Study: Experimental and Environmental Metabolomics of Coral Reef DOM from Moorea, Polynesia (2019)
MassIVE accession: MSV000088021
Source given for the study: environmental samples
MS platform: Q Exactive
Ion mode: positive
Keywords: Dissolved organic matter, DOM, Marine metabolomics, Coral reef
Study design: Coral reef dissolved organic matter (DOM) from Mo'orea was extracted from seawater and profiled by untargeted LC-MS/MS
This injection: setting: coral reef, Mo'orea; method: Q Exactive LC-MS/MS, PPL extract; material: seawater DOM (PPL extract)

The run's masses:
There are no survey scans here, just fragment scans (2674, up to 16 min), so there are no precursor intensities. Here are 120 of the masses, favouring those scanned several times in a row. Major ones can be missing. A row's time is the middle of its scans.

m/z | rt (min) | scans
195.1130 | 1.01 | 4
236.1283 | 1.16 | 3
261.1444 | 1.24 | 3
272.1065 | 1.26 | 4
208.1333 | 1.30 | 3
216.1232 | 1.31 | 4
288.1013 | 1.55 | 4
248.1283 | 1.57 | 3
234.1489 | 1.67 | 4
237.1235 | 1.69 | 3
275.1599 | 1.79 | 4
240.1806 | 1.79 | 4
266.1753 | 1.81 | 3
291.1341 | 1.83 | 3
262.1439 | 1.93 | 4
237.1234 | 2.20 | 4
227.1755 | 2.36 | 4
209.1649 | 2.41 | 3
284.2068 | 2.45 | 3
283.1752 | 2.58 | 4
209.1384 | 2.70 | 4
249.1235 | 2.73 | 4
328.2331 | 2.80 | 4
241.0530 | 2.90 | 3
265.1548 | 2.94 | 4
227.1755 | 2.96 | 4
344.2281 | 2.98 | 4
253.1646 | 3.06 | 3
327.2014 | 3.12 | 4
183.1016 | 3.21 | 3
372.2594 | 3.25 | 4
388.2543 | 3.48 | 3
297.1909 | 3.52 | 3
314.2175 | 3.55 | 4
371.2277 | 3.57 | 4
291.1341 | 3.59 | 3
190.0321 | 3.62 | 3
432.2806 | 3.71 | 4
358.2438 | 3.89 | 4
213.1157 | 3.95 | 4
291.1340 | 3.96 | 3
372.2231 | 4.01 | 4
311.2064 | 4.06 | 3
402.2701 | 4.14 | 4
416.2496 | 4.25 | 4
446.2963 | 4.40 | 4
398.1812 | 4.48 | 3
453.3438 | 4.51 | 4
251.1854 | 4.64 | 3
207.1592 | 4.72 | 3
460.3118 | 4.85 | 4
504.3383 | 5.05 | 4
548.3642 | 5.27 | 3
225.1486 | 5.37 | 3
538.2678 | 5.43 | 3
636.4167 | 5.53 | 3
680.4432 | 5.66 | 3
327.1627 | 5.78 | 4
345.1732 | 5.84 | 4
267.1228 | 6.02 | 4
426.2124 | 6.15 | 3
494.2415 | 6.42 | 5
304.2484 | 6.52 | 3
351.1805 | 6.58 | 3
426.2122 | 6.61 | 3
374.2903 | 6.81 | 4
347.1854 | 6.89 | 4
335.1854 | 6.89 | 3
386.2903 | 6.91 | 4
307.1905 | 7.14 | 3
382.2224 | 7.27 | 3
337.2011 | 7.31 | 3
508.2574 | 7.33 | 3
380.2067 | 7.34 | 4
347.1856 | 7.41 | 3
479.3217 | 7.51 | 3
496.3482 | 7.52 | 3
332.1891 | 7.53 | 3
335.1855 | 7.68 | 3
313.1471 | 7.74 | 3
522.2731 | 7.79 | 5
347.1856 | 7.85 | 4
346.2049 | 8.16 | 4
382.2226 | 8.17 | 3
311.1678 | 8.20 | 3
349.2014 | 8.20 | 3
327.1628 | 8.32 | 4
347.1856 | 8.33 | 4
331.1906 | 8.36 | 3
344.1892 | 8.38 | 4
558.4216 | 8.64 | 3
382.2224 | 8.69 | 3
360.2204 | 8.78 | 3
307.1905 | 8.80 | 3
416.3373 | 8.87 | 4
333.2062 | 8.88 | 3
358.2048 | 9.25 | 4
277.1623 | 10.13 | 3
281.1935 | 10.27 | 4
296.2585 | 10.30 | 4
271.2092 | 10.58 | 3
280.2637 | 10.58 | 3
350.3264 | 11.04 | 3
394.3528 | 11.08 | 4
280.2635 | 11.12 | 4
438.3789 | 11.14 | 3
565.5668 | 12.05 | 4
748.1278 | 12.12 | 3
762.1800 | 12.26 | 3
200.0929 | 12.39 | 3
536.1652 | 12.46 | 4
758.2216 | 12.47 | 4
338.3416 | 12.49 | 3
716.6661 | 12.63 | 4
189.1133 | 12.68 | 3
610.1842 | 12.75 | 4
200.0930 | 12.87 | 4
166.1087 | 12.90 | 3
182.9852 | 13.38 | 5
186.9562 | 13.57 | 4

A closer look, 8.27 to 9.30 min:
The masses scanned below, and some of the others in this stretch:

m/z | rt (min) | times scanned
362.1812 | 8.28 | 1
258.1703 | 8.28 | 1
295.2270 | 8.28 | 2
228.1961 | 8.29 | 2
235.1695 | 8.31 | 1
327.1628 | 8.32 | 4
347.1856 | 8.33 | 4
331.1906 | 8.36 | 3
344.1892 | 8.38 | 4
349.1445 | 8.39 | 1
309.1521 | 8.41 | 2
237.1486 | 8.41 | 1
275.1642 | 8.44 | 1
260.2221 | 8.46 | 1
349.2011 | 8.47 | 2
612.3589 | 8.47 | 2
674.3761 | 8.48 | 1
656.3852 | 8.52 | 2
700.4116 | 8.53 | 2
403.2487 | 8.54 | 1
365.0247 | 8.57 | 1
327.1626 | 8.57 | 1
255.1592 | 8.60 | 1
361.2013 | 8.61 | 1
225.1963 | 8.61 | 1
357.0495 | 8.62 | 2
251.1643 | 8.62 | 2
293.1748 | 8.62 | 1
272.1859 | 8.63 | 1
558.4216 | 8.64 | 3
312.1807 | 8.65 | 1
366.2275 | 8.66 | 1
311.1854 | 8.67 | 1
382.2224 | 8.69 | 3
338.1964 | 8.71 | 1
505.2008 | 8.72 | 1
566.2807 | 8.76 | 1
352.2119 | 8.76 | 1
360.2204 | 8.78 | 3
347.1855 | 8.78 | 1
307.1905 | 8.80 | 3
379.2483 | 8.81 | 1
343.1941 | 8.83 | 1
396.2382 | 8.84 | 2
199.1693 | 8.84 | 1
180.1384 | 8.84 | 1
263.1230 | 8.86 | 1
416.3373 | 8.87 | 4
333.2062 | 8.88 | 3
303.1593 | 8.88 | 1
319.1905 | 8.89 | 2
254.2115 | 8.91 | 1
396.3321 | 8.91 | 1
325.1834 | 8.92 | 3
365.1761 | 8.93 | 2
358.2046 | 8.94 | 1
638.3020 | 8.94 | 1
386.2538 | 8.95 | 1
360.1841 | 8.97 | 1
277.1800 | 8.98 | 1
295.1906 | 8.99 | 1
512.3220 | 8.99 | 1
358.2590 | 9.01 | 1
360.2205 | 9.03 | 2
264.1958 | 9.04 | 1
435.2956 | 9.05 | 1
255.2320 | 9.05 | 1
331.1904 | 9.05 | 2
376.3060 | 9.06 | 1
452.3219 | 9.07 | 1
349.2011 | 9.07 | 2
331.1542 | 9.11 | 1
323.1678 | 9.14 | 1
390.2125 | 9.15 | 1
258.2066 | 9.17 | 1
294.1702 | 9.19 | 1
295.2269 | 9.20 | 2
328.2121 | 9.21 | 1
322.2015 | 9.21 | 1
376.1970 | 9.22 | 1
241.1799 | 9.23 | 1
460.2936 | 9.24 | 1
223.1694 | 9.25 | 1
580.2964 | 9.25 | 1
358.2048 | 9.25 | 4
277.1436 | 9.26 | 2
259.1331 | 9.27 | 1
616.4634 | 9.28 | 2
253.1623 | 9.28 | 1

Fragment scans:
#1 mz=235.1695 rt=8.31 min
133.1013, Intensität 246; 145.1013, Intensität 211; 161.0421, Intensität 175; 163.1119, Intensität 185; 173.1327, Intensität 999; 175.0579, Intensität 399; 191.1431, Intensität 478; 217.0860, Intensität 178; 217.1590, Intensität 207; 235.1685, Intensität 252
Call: Composition C15H23O2+; not identified further.

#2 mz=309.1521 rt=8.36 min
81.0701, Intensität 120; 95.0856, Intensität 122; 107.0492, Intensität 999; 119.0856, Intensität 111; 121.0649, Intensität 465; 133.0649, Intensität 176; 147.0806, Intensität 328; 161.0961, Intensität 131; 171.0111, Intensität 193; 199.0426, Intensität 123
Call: Composition C17H25O3S+; not identified further. May be an in-source fragment.

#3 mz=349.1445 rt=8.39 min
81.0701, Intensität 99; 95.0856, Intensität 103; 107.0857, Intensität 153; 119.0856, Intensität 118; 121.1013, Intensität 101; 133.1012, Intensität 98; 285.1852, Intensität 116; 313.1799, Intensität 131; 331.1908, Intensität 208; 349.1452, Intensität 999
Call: Ion C17H26NaO4S+, likely [M+Na]+ of C17H26O4S; structure open. Another ion of the same compound would help confirm this.

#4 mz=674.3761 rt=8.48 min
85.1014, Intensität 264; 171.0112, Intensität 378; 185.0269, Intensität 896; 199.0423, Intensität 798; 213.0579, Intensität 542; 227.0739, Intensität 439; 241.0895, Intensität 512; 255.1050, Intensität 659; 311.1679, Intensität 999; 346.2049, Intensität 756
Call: By mass alone: 85.1014 C6H13+.

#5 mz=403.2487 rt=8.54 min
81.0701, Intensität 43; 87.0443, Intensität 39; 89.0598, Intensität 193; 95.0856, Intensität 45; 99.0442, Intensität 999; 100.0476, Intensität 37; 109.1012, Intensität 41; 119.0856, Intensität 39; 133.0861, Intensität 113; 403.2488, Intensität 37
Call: The ion is best explained as C24H35O5+.

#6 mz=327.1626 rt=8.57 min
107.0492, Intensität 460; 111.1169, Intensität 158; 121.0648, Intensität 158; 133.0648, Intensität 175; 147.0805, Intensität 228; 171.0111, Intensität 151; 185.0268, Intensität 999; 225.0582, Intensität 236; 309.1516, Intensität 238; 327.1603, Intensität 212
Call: Ion formula probably C17H27O4S+.

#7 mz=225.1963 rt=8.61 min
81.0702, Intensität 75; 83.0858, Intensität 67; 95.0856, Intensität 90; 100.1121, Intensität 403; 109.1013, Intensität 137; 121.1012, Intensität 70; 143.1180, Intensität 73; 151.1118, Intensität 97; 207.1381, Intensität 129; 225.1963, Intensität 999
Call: Tentatively Dicyclohexylurea, O=C(NC1CCCCC1)NC1CCCCC1 (C13H24N2O, [M+H]+).
Candidates for C13H24N2O [M+H]+, with the chance of each: Dicyclohexylurea, O=C(NC1CCCCC1)NC1CCCCC1: 0.69 | other: 0.31

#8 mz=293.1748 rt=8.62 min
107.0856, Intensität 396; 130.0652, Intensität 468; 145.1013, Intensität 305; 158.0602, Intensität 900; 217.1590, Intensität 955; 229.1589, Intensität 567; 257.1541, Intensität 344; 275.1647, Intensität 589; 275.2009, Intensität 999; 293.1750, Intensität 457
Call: Composition C17H25O4+; not identified further.

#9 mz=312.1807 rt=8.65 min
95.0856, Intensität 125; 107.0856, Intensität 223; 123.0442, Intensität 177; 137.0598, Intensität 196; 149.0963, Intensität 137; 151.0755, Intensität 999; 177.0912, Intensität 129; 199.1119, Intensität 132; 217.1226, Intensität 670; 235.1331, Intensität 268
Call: Composition C16H26NO5+; not identified further.

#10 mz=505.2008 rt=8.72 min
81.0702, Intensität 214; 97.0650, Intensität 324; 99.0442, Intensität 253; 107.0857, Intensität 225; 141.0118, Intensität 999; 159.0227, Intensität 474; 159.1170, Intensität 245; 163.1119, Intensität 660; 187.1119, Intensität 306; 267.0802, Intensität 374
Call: Tentative formulas, best first: C25H33N2O7S+, score 0.21. By mass alone: 163.1119 C11H15O+, 159.1170 C12H15+, 107.0857 C8H11+, 99.0442 C5H7O2+, 97.0650 C6H9O+.

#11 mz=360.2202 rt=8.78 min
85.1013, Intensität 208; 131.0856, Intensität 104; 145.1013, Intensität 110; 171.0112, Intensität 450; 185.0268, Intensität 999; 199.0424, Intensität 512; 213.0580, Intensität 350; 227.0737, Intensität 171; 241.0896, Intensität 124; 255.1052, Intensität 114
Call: Ion C18H34NO4S+, likely [M+NH4]+ of C18H30O4S; structure open.

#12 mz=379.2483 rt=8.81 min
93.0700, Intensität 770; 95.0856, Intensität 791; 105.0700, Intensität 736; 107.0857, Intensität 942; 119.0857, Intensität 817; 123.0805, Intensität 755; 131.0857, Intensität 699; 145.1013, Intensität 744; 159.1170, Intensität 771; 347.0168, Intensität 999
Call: Ion C22H35O5+, likely [M+H]+ of C22H34O5; structure open.

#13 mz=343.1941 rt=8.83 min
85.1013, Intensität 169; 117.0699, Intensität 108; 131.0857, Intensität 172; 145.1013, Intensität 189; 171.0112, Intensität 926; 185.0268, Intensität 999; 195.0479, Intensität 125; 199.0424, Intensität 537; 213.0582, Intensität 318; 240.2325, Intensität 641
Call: Elutes with scan 11, and together they fit one molecule, C18H30O4S, as [M+NH4]+ there and [M+H]+ here. So this ion is probably C18H31O4S+.
Candidates for C18H30O4S [M+H]+, with the chance of each: O=S(=O)(O)c1ccc(CCCCCCCCCCCCO)cc1 (in silico): 0.13 | other: 0.87

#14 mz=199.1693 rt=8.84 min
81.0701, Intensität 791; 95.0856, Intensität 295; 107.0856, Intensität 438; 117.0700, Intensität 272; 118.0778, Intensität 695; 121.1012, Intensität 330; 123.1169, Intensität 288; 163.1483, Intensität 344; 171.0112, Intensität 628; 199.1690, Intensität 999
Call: Ion C12H23O2+, likely [M+H]+ of C12H22O2; structure open.

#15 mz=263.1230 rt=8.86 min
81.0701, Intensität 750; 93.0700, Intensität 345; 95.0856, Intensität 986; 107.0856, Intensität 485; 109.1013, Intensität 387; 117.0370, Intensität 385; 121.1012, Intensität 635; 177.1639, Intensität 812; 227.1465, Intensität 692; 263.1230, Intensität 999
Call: Ion formula probably C13H24ClOS+.

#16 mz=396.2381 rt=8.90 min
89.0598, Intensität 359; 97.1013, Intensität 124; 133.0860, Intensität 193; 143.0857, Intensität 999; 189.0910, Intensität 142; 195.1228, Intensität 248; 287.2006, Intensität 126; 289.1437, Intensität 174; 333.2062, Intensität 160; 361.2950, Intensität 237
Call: Ion C21H34NO6+, likely [M+NH4]+ of C21H30O6; structure open. This scan alone may not settle the call.

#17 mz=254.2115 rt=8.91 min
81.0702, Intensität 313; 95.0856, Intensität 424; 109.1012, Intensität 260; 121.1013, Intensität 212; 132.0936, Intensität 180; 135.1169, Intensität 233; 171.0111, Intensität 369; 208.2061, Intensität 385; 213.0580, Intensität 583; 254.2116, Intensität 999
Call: Composition C15H28NO2+; not identified further.

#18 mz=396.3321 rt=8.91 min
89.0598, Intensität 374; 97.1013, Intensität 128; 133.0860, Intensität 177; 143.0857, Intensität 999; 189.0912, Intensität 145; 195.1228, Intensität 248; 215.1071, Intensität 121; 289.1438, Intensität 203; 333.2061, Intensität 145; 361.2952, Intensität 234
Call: Ion formula probably C20H46NO6+.
Candidates for C20H42O6 [M+NH4]+, with the chance of each: 2-[2-[2-[2-(2-decoxyethoxy)ethoxy]ethoxy]ethoxy]ethanol, CCCCCCCCCCOCCOCCOCCOCCOCCO: 0.20 | CCCCCCCCCCC(O)COCCOCCOCCOCCO: 0.07 | other: 0.73

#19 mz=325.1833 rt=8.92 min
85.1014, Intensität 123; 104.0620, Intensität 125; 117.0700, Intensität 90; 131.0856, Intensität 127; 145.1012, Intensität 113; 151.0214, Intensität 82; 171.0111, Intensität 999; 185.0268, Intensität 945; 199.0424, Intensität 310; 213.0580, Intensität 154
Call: Ion formula probably C18H29O3S+.

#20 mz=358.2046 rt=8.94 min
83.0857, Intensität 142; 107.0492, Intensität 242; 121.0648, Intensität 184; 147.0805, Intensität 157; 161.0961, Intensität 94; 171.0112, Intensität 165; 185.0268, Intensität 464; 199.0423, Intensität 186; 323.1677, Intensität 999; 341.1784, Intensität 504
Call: Composition C18H32NO4S+; not identified further.

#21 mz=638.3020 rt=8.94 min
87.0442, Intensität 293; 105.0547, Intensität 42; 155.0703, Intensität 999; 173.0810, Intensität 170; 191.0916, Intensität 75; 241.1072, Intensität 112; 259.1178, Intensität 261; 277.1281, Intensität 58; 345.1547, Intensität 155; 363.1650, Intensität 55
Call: [M+NH4]+ of C28H44O15, probably CC(O)CC(=O)OC(C)CC(=O)OC(C)CC(=O)OC(C)CC(=O)OC(C)CC(=O)OC(C)CC(=O)OC(C)CC(=O)O.
Candidates for C28H44O15 [M+NH4]+, with the chance of each: CC(O)CC(=O)OC(C)CC(=O)OC(C)CC(=O)OC(C)CC(=O)OC(C)CC(=O)OC(C)CC(=O)OC(C)CC(=O)O: 0.75 | other: 0.25

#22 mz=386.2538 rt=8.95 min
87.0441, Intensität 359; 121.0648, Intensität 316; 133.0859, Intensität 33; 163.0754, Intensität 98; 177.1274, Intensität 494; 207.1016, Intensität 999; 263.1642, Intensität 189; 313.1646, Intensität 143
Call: [M+NH4]+ of C20H32O6, probably Cc1cc(CCC(=O)OCCOCCOCCO)cc(C(C)(C)C)c1O. Likely class: Benzene and substituted derivatives.
Candidates for C20H32O6 [M+NH4]+, with the chance of each: Cc1cc(CCC(=O)OCCOCCOCCO)cc(C(C)(C)C)c1O: 0.80 | other: 0.20

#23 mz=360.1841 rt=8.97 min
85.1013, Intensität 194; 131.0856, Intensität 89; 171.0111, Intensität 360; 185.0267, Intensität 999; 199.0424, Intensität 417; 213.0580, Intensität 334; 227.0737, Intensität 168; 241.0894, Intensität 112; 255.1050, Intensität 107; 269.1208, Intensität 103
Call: Ion formula probably C17H30NO5S+.

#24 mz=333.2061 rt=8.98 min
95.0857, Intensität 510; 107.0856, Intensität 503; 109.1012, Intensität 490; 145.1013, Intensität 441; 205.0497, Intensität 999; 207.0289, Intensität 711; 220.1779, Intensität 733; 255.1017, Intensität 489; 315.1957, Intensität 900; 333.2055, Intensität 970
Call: Ion C20H29O4+, likely [M+H]+ of C20H28O4; structure open.

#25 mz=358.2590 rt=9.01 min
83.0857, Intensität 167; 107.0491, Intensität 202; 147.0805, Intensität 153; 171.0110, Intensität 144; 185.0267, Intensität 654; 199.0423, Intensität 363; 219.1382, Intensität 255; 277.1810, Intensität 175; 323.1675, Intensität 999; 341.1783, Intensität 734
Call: Composition C19H36NO5+; not identified further. This scan alone may not settle the call. Some main peaks are unassigned, so the spectrum may be mixed.

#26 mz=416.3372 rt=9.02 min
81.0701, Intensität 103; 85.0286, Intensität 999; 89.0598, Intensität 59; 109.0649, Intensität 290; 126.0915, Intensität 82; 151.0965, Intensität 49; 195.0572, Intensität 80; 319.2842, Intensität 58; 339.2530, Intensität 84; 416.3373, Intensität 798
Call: [M+H]+ of CAR 16:0;O, C23H45NO5 (rule-based lipid annotation).

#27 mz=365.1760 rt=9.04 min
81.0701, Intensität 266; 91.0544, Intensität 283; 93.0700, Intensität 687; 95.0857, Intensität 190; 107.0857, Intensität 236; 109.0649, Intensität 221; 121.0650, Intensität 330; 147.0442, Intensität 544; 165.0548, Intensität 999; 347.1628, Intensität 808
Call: By mass alone: 121.0650 C8H9O+, 107.0857 C8H11+, 93.0700 C7H9+, 91.0544 C7H7+, 81.0701 C6H9+. Often a marker: 91.0544 (benzyl or tropylium); isomers are possible.

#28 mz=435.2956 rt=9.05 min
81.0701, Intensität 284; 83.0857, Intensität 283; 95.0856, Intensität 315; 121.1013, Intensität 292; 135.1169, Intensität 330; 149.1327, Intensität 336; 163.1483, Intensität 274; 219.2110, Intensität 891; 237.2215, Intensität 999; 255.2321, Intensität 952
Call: Ion formula probably C22H43O8+. Another ion of the same compound would help confirm this.

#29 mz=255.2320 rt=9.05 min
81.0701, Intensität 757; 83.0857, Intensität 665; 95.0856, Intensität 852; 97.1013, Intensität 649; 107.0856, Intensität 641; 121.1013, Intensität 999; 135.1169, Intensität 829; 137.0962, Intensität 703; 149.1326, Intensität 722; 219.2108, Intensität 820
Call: Composition C16H31O2+; not identified further.

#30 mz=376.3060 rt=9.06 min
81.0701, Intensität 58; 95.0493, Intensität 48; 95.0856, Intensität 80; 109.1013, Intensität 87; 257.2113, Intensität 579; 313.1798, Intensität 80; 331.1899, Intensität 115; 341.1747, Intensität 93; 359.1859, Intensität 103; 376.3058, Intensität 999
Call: Ion C20H42NO5+, likely [M+NH4]+ of C20H38O5; structure open. This scan alone may not settle the call.

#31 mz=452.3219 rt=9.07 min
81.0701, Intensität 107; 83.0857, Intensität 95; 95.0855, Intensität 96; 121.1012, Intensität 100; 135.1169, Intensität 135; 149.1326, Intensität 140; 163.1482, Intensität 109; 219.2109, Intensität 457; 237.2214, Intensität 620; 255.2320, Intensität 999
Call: Ion C22H46NO8+, likely [M+NH4]+ of C22H42O8; structure open. Likely class: Fatty Acyls.

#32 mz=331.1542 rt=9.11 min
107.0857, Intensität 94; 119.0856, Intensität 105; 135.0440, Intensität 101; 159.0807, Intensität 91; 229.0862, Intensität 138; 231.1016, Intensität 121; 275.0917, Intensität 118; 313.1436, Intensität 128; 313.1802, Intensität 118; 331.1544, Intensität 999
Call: Composition C19H23O5+; not identified further.

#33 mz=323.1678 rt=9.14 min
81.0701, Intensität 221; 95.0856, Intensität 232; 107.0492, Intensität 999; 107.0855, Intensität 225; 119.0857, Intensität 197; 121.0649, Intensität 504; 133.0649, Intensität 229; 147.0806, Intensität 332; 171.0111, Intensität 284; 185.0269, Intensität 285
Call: Ion formula probably C18H27O3S+. Another ion of the same compound would help confirm this.

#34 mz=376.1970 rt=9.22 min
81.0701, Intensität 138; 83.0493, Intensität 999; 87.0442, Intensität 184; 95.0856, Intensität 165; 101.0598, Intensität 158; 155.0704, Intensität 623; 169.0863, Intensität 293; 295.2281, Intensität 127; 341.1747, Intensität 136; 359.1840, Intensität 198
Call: Ion C17H30NO8+, likely [M+NH4]+ of C17H26O8; structure open.

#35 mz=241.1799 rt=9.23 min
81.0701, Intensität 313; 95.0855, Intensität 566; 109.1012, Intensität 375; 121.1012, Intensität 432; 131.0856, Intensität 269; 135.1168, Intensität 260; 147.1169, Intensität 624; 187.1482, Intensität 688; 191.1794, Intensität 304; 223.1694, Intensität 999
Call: A weak lead: FA 14:2;O, C14H24O3, [M+H]+.

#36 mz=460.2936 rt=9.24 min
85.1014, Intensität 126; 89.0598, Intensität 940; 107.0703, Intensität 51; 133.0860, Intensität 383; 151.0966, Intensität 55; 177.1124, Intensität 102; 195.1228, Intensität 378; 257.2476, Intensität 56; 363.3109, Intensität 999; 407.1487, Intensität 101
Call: [M+NH4]+ of C20H42O8S; probably CCCCCCCCCCCCOCCOCCOCCOCCOS(=O)(=O)O or a near isomer.

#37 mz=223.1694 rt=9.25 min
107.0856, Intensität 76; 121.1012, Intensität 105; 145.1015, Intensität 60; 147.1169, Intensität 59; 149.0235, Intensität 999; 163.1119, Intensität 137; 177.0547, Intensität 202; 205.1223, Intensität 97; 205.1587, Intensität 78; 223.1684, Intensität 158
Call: Composition C14H23O2+; not identified further. Some main peaks are unassigned, so the spectrum may be mixed.

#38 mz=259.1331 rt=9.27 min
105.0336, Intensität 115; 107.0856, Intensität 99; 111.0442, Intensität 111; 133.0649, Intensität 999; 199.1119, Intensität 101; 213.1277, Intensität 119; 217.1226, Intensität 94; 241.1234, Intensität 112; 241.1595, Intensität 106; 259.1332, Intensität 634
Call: Composition C16H19O3+; not identified further.

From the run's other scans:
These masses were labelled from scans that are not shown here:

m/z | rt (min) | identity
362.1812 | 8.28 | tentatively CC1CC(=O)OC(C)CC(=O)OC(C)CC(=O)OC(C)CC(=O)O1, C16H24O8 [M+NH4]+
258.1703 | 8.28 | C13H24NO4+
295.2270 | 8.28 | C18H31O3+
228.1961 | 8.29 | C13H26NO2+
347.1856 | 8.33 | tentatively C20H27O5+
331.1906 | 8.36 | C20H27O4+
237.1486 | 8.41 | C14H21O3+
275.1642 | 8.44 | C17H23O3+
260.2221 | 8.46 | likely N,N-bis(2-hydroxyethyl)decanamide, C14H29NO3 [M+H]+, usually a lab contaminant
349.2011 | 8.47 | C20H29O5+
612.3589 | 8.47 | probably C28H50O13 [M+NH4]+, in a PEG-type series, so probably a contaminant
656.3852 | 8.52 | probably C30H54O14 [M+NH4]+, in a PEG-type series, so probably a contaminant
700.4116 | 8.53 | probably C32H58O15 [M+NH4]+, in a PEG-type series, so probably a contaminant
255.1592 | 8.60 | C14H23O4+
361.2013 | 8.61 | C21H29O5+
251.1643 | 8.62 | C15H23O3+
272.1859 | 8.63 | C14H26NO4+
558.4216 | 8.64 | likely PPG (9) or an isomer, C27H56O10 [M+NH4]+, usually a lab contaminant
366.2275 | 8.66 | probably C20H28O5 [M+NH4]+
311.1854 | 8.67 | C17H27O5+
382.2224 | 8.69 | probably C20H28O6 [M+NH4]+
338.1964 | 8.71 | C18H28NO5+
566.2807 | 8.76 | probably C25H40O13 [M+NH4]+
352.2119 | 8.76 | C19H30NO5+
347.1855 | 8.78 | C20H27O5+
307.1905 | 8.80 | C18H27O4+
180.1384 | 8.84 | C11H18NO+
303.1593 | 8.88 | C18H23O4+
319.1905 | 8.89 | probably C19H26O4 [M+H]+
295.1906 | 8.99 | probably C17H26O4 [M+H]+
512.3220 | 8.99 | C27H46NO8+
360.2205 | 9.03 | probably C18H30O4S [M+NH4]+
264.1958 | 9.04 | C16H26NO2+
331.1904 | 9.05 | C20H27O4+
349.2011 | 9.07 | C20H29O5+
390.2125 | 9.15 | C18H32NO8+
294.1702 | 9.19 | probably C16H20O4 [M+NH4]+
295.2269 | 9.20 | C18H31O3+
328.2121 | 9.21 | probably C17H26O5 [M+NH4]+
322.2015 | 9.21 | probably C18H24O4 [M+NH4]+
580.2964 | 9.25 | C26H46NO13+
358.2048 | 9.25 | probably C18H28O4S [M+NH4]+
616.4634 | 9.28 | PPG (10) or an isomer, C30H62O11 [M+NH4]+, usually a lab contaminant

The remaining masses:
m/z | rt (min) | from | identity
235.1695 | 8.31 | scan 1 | C15H23O2+
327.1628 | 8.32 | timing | probably [M+H]+ of the molecule that gives 349.1445 (C17H26O4S)
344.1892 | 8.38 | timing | probably [M+NH4]+ of the molecule that gives 349.1445 (C17H26O4S)
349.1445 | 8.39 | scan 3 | probably C17H26O4S [M+Na]+
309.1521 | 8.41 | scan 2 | probably C17H25O3S+
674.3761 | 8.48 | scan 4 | unlabelled
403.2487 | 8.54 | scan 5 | C24H35O5+
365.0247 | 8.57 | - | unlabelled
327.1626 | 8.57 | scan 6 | tentatively C17H27O4S+
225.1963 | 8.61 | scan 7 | tentatively Dicyclohexylurea, C13H24N2O [M+H]+, usually a lab contaminant
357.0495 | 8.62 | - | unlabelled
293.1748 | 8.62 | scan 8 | C17H25O4+
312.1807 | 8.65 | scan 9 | C16H26NO5+
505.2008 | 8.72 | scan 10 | unlabelled
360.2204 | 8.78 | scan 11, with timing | probably [M+NH4]+ of the molecule that gives 343.1941 (C18H30O4S)
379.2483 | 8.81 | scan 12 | probably C22H34O5 [M+H]+
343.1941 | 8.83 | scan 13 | probably C18H30O4S [M+H]+
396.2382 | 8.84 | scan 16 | probably C21H30O6 [M+NH4]+
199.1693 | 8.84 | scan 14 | probably C12H22O2 [M+H]+
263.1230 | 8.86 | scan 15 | tentatively C13H24ClOS+
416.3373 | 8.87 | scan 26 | CAR 16:0;O, C23H45NO5 [M+H]+
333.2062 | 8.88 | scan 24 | probably C20H28O4 [M+H]+
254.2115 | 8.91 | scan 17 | C15H28NO2+
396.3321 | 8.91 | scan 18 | tentatively C20H46NO6+
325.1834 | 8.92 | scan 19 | tentatively C18H29O3S+
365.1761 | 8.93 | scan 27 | unlabelled
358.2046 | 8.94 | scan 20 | C18H32NO4S+
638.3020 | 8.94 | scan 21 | likely CC(O)CC(=O)OC(C)CC(=O)OC(C)CC(=O)OC(C)CC(=O)OC(C)CC(=O)OC(C)CC(=O)OC(C)CC(=O)O, C28H44O15 [M+NH4]+, usually a lab contaminant
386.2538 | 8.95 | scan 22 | likely Cc1cc(CCC(=O)OCCOCCOCCO)cc(C(C)(C)C)c1O, C20H32O6 [M+NH4]+, usually a lab contaminant
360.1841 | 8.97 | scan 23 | tentatively C17H30NO5S+
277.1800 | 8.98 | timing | probably [M+H-H2O]+ of the molecule that gives 295.1906 (C17H26O4)
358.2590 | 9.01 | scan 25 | probably C19H36NO5+ (the spectrum may be mixed)
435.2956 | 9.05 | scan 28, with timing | probably [M+H]+ of the molecule that gives 452.3219 (C22H42O8)
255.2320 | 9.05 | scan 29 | C16H31O2+
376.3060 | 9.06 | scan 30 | probably C20H38O5 [M+NH4]+
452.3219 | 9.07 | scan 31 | probably C22H42O8 [M+NH4]+
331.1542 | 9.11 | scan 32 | C19H23O5+
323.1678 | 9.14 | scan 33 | tentatively C18H27O3S+
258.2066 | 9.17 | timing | probably [M+NH4]+ of the molecule that gives 241.1799 (tentatively FA 14:2;O)
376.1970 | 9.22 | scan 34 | probably C17H26O8 [M+NH4]+
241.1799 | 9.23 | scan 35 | tentatively FA 14:2;O, C14H24O3 [M+H]+
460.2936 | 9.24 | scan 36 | likely CCCCCCCCCCCCOCCOCCOCCOCCOS(=O)(=O)O or an isomer, C20H42O8S [M+NH4]+, usually a lab contaminant
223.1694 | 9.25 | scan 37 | probably C14H23O2+ (the spectrum may be mixed)
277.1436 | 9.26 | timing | probably [M+H]+ of the molecule that gives 294.1702 (C16H20O4)
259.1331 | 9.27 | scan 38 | C16H19O3+
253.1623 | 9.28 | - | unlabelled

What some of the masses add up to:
- At 8.39 min, 3 masses probably come from one molecule, C17H26O4S: 349.1445 [M+Na]+, 327.1628 [M+H]+ and 344.1892 [M+NH4]+.
- At 8.83 min, 2 masses probably come from one molecule, C18H30O4S: 343.1941 [M+H]+ and 360.2204 [M+NH4]+.
- At 8.99 min, 2 masses probably come from one molecule, C17H26O4: 295.1906 [M+H]+ and 277.1800 [M+H-H2O]+.
- At 9.07 min, 2 masses probably come from one molecule, C22H42O8: 452.3219 [M+NH4]+ and 435.2956 [M+H]+.
- At 9.19 min, 2 masses probably come from one molecule, C16H20O4: 294.1702 [M+NH4]+ and 277.1436 [M+H]+.
- At 9.23 min, 2 masses probably come from one molecule, tentatively FA 14:2;O (C14H24O3): 241.1799 [M+H]+ and 258.2066 [M+NH4]+.